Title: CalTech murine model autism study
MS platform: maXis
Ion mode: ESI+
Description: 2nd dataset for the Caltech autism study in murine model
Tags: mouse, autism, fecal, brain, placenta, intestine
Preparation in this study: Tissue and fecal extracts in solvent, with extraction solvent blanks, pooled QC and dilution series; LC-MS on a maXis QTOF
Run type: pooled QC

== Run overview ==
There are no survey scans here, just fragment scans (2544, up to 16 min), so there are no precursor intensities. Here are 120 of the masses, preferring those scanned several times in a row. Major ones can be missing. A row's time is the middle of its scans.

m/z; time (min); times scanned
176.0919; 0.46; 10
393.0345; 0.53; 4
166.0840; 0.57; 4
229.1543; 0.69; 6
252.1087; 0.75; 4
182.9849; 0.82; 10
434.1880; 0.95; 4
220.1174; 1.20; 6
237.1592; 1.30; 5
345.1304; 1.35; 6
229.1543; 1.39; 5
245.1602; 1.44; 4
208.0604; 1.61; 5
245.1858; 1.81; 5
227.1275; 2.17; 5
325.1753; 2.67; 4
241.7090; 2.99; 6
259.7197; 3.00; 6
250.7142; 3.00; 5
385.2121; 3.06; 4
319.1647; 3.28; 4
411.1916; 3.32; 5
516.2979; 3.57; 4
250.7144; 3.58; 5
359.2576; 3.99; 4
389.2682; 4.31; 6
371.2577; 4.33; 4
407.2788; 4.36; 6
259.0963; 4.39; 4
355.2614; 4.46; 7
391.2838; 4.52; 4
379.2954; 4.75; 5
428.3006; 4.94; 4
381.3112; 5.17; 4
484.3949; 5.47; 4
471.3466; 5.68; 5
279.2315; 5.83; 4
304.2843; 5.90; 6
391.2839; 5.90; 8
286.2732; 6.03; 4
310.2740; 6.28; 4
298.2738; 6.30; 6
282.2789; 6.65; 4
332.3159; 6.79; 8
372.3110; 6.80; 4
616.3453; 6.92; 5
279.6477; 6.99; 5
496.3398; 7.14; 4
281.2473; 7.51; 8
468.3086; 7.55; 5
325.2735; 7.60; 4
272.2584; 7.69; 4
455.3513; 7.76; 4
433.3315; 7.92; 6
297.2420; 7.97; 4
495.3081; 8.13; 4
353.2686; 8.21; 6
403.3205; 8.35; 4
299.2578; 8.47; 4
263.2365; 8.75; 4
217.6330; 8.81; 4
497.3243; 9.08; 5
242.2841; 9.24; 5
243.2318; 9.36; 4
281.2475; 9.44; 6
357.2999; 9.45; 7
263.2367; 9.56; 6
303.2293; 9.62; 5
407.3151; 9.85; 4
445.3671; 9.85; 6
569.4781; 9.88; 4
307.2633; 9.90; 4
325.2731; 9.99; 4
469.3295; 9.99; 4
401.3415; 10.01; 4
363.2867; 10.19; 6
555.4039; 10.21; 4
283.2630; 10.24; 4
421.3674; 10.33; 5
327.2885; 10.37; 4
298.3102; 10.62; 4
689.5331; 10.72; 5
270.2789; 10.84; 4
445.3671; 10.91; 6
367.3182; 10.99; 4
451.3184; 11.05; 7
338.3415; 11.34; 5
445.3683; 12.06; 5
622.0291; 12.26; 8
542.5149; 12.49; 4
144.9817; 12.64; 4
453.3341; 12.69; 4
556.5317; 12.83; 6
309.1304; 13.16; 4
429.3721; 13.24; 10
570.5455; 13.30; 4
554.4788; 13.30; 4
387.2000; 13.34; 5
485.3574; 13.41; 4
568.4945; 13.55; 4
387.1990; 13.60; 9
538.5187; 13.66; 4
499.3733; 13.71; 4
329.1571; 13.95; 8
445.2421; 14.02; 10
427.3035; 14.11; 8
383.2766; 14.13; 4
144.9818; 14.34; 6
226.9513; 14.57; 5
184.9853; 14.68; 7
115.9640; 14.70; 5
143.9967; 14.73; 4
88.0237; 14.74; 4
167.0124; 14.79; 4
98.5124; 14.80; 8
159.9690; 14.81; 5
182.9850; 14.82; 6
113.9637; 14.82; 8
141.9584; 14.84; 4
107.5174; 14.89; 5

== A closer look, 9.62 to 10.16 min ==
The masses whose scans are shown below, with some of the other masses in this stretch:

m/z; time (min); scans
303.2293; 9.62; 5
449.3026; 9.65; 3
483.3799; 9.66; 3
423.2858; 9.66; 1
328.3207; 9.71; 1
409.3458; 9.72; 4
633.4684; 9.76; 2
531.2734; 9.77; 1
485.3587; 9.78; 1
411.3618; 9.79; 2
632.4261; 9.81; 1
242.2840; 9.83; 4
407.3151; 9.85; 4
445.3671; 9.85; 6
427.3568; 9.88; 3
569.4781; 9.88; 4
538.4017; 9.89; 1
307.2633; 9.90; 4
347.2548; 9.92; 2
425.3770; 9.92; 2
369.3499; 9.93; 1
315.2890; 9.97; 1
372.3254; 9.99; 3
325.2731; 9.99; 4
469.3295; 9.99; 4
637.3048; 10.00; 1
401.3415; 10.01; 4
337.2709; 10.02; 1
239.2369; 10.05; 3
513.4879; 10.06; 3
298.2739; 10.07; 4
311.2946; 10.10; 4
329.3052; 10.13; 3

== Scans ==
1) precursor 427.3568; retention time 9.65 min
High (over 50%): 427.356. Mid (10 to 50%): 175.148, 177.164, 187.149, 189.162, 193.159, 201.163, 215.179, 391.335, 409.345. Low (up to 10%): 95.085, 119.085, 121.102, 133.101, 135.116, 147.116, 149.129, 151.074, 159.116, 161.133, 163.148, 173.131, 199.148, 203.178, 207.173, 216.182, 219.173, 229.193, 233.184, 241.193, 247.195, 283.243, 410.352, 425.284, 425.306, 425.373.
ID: Ion C29H47O2+, likely [M+H]+ of C29H46O2; structure open. (p = 0.79).
Peak formulas, by exact mass: 427.356: C29H47O2+ (precursor); 410.352: C29H46O+•; 409.345: C29H45O+; 391.335: C29H43+; 283.243: C21H31+; 215.179: C16H23+; 203.178: C15H23+; 201.163: C15H21+; 199.148: C15H19+; 193.159: C13H21O+; 177.164: C13H21+; 175.148: C13H19+; 173.131: C13H17+; 163.148: C12H19+; 159.116: C12H15+; 147.116: C11H15+; 133.101: C10H13+; 119.085: C9H11+; 95.085: C7H11+

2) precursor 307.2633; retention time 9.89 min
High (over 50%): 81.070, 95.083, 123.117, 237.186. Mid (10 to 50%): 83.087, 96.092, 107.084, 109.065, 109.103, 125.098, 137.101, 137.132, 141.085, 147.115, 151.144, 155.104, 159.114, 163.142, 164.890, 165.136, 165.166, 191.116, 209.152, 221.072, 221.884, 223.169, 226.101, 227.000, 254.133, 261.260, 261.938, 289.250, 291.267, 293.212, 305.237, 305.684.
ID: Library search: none. No confident formula. By mass alone: 137.132 C10H17+, 123.117 C9H15+, 109.065 C7H9O+, 81.070 C6H9+.

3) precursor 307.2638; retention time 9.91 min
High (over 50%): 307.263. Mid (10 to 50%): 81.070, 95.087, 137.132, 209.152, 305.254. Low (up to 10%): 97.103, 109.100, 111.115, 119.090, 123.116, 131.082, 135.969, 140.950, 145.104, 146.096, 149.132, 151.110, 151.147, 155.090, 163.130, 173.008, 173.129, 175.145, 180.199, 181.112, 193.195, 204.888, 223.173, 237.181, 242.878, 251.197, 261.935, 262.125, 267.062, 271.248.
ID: The ion is C20H35O2+.

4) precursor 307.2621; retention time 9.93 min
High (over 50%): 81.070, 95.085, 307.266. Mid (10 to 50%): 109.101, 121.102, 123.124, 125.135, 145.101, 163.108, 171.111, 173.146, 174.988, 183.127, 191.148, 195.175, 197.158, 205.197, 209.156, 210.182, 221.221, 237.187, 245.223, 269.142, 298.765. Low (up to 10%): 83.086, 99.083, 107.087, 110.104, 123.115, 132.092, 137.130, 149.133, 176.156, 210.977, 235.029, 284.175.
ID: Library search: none. Tentative formulas, best first: C20H35O2+ 0.35. By mass alone: 149.133 C11H17+, 121.102 C9H13+, 109.101 C8H13+, 95.085 C7H11+, 81.070 C6H9+.

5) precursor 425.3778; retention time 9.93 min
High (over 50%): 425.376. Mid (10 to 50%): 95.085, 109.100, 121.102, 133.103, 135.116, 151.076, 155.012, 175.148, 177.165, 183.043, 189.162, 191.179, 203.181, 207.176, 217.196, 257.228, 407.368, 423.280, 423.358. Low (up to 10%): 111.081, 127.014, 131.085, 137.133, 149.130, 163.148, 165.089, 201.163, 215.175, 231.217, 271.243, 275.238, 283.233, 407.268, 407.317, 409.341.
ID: The ion is C30H49O+.

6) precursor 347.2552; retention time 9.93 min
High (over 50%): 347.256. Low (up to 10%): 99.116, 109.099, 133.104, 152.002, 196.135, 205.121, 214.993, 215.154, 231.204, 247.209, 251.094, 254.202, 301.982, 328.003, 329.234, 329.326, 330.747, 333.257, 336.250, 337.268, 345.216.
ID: The ion is C20H36NaO3+. This ion alone may not settle the call.

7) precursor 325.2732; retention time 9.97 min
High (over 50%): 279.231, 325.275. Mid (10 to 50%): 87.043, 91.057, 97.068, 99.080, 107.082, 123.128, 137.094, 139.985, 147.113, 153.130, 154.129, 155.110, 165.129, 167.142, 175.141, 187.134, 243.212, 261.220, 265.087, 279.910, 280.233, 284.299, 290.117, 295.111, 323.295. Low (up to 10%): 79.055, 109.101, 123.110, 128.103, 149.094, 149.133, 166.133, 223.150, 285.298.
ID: The ion is C20H37O3+.

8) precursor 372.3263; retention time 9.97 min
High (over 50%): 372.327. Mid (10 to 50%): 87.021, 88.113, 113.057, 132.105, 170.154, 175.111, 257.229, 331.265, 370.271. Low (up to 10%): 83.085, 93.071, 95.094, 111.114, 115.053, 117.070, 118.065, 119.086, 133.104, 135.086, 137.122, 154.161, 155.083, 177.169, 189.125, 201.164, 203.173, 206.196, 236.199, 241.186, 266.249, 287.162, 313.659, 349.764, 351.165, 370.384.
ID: The ion is C25H42NO+. A better scan would help confirm this.

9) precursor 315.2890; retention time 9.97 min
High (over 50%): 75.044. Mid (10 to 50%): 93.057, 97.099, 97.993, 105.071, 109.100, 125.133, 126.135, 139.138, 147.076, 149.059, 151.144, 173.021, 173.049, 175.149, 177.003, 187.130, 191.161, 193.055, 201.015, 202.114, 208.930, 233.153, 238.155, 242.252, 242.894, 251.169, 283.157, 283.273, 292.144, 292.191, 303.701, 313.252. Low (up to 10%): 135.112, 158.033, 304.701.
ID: Ion formula probably C19H39O3+. Some main peaks are unassigned, so the spectrum may be mixed.

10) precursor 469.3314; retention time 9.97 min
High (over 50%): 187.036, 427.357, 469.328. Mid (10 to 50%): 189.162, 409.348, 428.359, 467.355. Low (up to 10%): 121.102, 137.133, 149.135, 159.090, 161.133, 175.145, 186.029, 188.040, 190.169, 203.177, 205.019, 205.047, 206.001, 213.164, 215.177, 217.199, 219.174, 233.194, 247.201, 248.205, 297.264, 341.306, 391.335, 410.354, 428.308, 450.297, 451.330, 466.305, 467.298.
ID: Ion formula probably C28H46NaO4+.

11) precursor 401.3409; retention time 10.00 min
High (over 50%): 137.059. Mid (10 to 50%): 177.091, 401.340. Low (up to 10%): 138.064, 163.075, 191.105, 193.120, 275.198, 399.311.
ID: The ion is C27H45O2+. (p = 0.99). Class: Prenol lipids.
Peak formulas, by exact mass: 401.340: C27H45O2+ (precursor); 177.091: C11H13O2+; 163.075: C10H11O2+; 137.059: C8H9O2+

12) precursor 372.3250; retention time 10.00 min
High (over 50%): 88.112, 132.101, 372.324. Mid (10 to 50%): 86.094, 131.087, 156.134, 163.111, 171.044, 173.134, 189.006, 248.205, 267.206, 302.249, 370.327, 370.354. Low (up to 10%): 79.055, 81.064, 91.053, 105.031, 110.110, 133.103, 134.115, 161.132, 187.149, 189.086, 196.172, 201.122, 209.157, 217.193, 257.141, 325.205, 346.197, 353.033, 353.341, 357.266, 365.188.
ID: Ion formula probably C25H42NO+. A better scan would help confirm this.

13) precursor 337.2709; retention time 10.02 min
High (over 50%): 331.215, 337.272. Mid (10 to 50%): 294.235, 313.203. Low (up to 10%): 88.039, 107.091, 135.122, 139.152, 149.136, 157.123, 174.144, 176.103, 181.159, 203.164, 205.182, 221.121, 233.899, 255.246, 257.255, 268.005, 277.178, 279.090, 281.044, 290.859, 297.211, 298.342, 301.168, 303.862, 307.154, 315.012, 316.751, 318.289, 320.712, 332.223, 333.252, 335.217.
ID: Ion formula probably C19H38NaO3+. This ion alone may not settle the call.

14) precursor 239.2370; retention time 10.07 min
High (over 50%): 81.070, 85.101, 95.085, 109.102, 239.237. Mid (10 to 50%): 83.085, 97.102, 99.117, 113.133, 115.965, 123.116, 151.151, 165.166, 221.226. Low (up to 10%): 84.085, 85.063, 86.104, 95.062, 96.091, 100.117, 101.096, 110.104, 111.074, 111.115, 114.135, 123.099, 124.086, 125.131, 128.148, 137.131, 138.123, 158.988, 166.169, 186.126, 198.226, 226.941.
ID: The ion is C16H31O+. (p = 1.00). Class: Fatty Acyls. Possibly formed in the source.
Peak formulas, by exact mass: 239.237: C16H31O+ (precursor); 221.226: C16H29+; 113.133: C8H17+; 109.102: C8H13+; 101.096: C6H13O+; 99.117: C7H15+; 97.102: C7H13+; 95.085: C7H11+; 85.101: C6H13+; 83.085: C6H11+; 81.070: C6H9+

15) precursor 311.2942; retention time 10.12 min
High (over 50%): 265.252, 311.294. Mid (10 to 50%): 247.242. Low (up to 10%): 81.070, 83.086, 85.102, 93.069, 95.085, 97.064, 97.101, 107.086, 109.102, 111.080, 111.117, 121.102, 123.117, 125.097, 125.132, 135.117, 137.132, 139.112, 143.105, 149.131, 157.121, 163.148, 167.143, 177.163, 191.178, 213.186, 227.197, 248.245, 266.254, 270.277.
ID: The ion is C20H39O2+. (p = 1.00). Class: Fatty Acyls.
Peak formulas, by exact mass: 311.294: C20H39O2+ (precursor); 265.252: C18H33O+; 247.242: C18H31+; 213.186: C13H25O2+; 167.143: C11H19O+; 163.148: C12H19+; 157.121: C9H17O2+; 139.112: C9H15O+; 137.132: C10H17+; 135.117: C10H15+; 125.132: C9H17+; 123.117: C9H15+; 121.102: C9H13+; 111.117: C8H15+; 111.080: C7H11O+; 109.102: C8H13+; 107.086: C8H11+; 97.101: C7H13+; 97.064: C6H9O+; 95.085: C7H11+; 93.069: C7H9+; 85.102: C6H13+; 83.086: C6H11+; 81.070: C6H9+

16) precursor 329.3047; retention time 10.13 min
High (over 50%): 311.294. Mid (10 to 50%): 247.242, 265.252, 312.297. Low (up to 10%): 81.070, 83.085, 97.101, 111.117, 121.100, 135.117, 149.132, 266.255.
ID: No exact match. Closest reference: Methyl 12-hydroxyoctadecanoate, CCCCCCC(O)CCCCCCCCCCC(=O)OC ([M+H]+ 315.2894), shifted by +14.0157 (+CH2). Formula C20H40O3, [M+H]+. Reads as one more CH2 (methylated form or homolog). Treat the relationship as a lead only.
Peak formulas, by exact mass: 311.294: C20H39O2+; 265.252: C18H33O+; 247.242: C18H31+; 149.132: C11H17+; 135.117: C10H15+; 111.117: C8H15+; 97.101: C7H13+; 83.085: C6H11+; 81.070: C6H9+

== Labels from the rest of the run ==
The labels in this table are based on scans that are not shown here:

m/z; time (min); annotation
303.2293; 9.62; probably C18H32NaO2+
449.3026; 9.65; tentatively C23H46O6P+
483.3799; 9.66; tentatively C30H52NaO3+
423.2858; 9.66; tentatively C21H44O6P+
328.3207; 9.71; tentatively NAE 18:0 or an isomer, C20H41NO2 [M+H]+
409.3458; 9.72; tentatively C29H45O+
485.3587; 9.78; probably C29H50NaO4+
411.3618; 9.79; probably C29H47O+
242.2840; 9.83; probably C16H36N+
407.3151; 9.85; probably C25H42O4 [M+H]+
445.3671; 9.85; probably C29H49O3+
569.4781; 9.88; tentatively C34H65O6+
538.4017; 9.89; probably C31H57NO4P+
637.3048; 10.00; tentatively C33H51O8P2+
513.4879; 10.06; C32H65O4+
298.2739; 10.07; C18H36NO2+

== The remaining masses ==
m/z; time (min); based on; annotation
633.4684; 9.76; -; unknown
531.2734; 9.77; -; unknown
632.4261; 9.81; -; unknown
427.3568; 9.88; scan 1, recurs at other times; probably C29H46O2 [M+H]+ (perhaps background, or a peak's tail)
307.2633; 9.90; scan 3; probably C20H35O2+
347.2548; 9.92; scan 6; probably C20H36NaO3+
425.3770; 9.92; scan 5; probably C30H49O+
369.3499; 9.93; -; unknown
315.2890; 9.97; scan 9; tentatively C19H39O3+ (the spectrum may be mixed)
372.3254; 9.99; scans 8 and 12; probably C25H42NO+
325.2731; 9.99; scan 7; probably C20H37O3+
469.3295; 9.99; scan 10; tentatively C28H46NaO4+
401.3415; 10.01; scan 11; C27H45O2+
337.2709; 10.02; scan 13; tentatively C19H38NaO3+
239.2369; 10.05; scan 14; C16H31O+
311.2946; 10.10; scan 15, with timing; probably [M+H-H2O]+ of the molecule that gives 329.3052 (C20H40O3)
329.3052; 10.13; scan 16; probably C20H40O3 [M+H]+

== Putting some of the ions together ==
- At 10.13 min, 2 masses probably come from one molecule, C20H40O3: 329.3052 [M+H]+ and 311.2946 [M+H-H2O]+.